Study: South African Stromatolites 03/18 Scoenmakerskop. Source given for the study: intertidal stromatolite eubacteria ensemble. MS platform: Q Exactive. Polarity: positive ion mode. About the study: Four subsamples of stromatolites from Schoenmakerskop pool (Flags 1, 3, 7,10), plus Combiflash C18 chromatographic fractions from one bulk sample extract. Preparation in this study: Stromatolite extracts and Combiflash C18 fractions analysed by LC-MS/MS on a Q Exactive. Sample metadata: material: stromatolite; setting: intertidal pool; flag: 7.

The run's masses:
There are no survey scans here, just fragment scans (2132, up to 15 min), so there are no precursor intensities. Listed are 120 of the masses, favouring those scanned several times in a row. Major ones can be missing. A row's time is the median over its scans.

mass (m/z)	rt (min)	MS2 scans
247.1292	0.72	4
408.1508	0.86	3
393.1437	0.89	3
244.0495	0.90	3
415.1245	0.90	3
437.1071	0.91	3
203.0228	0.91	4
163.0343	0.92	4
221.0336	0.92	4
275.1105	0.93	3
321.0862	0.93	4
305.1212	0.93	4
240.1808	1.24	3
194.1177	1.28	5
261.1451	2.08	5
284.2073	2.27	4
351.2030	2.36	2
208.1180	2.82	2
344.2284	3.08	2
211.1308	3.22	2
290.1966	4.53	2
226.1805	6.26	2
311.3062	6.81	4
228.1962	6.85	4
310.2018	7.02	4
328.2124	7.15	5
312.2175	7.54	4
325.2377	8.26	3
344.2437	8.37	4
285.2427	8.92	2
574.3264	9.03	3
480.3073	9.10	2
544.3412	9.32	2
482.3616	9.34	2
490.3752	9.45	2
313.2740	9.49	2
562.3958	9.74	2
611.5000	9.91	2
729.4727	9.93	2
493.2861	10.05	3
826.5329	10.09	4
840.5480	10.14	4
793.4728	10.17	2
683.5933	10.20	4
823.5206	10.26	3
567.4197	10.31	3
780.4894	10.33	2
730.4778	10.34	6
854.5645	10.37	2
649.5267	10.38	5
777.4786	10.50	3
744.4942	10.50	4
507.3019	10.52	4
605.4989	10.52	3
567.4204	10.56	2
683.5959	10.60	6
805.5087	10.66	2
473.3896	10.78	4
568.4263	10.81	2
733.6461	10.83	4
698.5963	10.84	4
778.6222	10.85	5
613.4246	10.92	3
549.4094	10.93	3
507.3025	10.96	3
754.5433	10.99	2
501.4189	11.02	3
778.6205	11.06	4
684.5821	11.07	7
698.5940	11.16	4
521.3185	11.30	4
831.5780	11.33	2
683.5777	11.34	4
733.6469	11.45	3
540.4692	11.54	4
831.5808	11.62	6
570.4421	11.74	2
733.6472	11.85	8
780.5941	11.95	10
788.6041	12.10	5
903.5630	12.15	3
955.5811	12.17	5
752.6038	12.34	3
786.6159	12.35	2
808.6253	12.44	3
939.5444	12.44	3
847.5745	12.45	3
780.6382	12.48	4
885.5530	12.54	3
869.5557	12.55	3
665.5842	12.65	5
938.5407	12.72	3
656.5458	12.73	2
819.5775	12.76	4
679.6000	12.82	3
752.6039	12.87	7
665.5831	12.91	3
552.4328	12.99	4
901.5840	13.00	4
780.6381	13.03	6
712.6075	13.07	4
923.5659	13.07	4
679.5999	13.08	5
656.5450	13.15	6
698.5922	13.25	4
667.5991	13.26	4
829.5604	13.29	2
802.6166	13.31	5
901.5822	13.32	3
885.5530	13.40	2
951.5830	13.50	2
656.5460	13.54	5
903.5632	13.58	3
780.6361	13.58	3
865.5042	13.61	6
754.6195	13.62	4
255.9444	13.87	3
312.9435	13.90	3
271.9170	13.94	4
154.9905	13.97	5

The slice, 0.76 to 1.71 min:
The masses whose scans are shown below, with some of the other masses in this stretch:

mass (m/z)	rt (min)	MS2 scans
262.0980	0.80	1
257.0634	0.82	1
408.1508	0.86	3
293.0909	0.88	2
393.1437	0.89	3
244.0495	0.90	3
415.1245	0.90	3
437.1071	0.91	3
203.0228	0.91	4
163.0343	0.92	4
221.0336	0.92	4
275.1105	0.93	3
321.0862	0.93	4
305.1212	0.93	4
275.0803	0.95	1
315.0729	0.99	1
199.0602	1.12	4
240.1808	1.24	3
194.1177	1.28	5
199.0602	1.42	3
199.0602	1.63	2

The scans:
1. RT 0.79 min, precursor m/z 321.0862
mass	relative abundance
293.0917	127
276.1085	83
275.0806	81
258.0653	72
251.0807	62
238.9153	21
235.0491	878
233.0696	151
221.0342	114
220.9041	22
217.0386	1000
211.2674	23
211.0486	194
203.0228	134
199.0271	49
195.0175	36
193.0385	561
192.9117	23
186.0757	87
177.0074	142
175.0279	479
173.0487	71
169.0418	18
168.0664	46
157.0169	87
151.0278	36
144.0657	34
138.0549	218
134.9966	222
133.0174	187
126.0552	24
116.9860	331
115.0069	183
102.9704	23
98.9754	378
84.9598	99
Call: Likely calcium adduct ion: CaC11H21O8+. (p = 0.82)

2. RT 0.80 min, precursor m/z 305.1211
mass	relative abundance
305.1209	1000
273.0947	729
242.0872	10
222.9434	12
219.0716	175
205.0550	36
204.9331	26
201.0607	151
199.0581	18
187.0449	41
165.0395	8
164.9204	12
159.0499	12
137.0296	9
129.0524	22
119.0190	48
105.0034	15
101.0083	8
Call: Neutral losses: CH4O to 273.0947. Formula candidates: C11H22NaO8+ 0.16. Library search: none.

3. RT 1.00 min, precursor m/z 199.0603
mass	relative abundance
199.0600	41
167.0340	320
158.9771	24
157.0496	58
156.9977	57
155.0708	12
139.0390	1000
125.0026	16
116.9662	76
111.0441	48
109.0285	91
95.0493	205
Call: C9H11O5+; most likely C9H10O5 as [M+H]+. No structure assigned. (p = 0.87).
Fragment ions:
95.0493 = C6H7O+
109.0285 = C6H5O2+
111.0441 = C6H7O2+
139.0390 = C7H7O3+
157.0496 = C7H9O4+
167.0340 = C8H7O4+
199.0600 = C9H11O5+ precursor

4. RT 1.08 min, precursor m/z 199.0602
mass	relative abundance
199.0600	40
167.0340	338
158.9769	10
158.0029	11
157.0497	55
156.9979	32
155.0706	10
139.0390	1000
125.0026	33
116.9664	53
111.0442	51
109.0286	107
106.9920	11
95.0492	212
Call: C9H11O5+; most likely C9H10O5 as [M+H]+. No structure assigned. (p = 0.87).
Fragment ions:
95.0492 = C6H7O+
109.0286 = C6H5O2+
111.0442 = C6H7O2+
139.0390 = C7H7O3+
157.0497 = C7H9O4+
167.0340 = C8H7O4+
199.0600 = C9H11O5+ precursor

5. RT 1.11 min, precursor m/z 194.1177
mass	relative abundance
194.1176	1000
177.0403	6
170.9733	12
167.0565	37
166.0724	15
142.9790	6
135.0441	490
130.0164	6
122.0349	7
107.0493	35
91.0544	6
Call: Composition C11H16NO2+; not identified further. (p = 0.99).
Fragment ions:
107.0493 = C7H7O+
135.0441 = C8H7O2+
194.1176 = C11H16NO2+ precursor

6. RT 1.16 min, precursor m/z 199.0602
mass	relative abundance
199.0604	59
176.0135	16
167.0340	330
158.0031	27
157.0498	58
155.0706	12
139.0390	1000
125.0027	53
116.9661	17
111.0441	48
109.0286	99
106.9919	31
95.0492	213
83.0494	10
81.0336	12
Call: C9H11O5+; most likely C9H10O5 as [M+H]+. No structure assigned. (p = 0.87).
Fragment ions:
95.0492 = C6H7O+
109.0286 = C6H5O2+
111.0441 = C6H7O2+
139.0390 = C7H7O3+
157.0498 = C7H9O4+
167.0340 = C8H7O4+
199.0604 = C9H11O5+ precursor

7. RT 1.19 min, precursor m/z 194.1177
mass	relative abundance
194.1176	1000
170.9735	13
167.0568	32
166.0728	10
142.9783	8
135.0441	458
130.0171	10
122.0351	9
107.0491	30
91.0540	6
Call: Composition C11H16NO2+; not identified further. (p = 0.99).
Fragment ions:
107.0491 = C7H7O+
135.0441 = C8H7O2+
194.1176 = C11H16NO2+ precursor

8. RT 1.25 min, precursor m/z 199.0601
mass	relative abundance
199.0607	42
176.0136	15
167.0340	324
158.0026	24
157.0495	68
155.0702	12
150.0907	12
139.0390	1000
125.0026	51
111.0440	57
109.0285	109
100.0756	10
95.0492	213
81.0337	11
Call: C9H11O5+; most likely C9H10O5 as [M+H]+. No structure assigned. (p = 0.87).
Fragment ions:
95.0492 = C6H7O+
109.0285 = C6H5O2+
111.0440 = C6H7O2+
139.0390 = C7H7O3+
157.0495 = C7H9O4+
167.0340 = C8H7O4+
199.0607 = C9H11O5+ precursor

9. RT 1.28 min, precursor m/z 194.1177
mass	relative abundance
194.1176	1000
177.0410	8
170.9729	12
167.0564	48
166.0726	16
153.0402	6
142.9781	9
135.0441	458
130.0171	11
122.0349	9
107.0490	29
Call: Composition C11H16NO2+; not identified further. (p = 0.99).
Fragment ions:
107.0490 = C7H7O+
135.0441 = C8H7O2+
194.1176 = C11H16NO2+ precursor

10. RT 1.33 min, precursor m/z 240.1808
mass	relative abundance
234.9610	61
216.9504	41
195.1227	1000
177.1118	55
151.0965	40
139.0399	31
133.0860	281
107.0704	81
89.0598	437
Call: Likely 3,6,9,12-Tetraoxatetradecan-1-ol, CCOCCOCCOCCOCCO (C10H22O5, [M+NH4]+). (p = 0.73). Likely class: Organooxygen compounds.
Fragment ions:
89.0598 = C4H9O2+
107.0704 = C4H11O3+
151.0965 = C6H15O4+
177.1118 = C8H17O4+
195.1227 = C8H19O5+
Chance of each structure for C10H22O5 [M+NH4]+:
0.73 3,6,9,12-Tetraoxatetradecan-1-ol, CCOCCOCCOCCOCCO
0.27 not listed

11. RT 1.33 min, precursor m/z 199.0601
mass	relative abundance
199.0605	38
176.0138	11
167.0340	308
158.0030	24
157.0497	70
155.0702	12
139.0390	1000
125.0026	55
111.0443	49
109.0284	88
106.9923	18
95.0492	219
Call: C9H11O5+; most likely C9H10O5 as [M+H]+. No structure assigned. (p = 0.88).
Fragment ions:
95.0492 = C6H7O+
109.0284 = C6H5O2+
111.0443 = C6H7O2+
139.0390 = C7H7O3+
157.0497 = C7H9O4+
167.0340 = C8H7O4+
199.0605 = C9H11O5+ precursor

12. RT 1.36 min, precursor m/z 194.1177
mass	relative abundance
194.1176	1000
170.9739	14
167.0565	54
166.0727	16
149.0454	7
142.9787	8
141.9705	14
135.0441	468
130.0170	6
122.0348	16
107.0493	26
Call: Composition C11H16NO2+; not identified further. (p = 0.99).
Fragment ions:
107.0493 = C7H7O+
135.0441 = C8H7O2+
194.1176 = C11H16NO2+ precursor

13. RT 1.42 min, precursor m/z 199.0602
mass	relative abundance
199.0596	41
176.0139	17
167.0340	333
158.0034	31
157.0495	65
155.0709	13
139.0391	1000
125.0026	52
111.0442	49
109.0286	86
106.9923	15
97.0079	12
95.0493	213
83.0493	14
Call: C9H11O5+; most likely C9H10O5 as [M+H]+. No structure assigned. (p = 0.87).
Fragment ions:
95.0493 = C6H7O+
109.0286 = C6H5O2+
111.0442 = C6H7O2+
139.0391 = C7H7O3+
157.0495 = C7H9O4+
167.0340 = C8H7O4+
199.0596 = C9H11O5+ precursor

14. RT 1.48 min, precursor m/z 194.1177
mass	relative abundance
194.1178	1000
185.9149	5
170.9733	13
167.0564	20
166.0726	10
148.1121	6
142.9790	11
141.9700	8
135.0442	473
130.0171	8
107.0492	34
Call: Composition C11H16NO2+; not identified further. (p = 0.99).
Fragment ions:
107.0492 = C7H7O+
135.0442 = C8H7O2+
194.1178 = C11H16NO2+ precursor

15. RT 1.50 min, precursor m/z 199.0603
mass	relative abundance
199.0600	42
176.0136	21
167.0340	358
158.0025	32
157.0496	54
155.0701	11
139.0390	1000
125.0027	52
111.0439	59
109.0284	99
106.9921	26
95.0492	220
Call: C9H11O5+; most likely C9H10O5 as [M+H]+. No structure assigned. (p = 0.87).
Fragment ions:
95.0492 = C6H7O+
109.0284 = C6H5O2+
111.0439 = C6H7O2+
139.0390 = C7H7O3+
157.0496 = C7H9O4+
167.0340 = C8H7O4+
199.0600 = C9H11O5+ precursor

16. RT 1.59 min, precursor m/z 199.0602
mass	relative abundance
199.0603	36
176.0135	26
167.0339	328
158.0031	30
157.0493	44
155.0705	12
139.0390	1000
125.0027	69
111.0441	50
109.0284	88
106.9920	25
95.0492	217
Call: C9H11O5+; most likely C9H10O5 as [M+H]+. No structure assigned. (p = 0.87).
Fragment ions:
95.0492 = C6H7O+
109.0284 = C6H5O2+
111.0441 = C6H7O2+
139.0390 = C7H7O3+
157.0493 = C7H9O4+
167.0339 = C8H7O4+
199.0603 = C9H11O5+ precursor

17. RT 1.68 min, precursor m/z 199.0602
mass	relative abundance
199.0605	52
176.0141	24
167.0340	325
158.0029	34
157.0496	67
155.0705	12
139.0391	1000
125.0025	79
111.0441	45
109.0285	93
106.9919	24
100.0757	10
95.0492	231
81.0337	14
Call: C9H11O5+; most likely C9H10O5 as [M+H]+. No structure assigned. (p = 0.87).
Fragment ions:
95.0492 = C6H7O+
109.0285 = C6H5O2+
111.0441 = C6H7O2+
139.0391 = C7H7O3+
157.0496 = C7H9O4+
167.0340 = C8H7O4+
199.0605 = C9H11O5+ precursor

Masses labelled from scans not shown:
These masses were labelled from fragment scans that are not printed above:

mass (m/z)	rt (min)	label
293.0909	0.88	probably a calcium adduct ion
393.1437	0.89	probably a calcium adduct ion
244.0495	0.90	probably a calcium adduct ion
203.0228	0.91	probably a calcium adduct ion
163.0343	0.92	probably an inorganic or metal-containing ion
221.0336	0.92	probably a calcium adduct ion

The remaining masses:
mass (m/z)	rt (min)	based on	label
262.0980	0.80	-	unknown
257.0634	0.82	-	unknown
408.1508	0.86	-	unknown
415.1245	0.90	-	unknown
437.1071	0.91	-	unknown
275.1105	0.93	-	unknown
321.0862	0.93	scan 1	probably a calcium adduct ion
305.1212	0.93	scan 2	unknown
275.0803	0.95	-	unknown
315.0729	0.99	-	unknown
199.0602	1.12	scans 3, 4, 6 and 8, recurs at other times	probably C9H10O5 [M+H]+ (perhaps background, or a peak's tail)
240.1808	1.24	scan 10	likely 3,6,9,12-Tetraoxatetradecan-1-ol, C10H22O5 [M+NH4]+, usually a lab contaminant
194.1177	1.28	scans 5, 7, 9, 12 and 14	C11H16NO2+
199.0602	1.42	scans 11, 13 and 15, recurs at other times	probably C9H10O5 [M+H]+ (perhaps background, or a peak's tail)
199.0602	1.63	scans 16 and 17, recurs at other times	probably C9H10O5 [M+H]+ (perhaps background, or a peak's tail)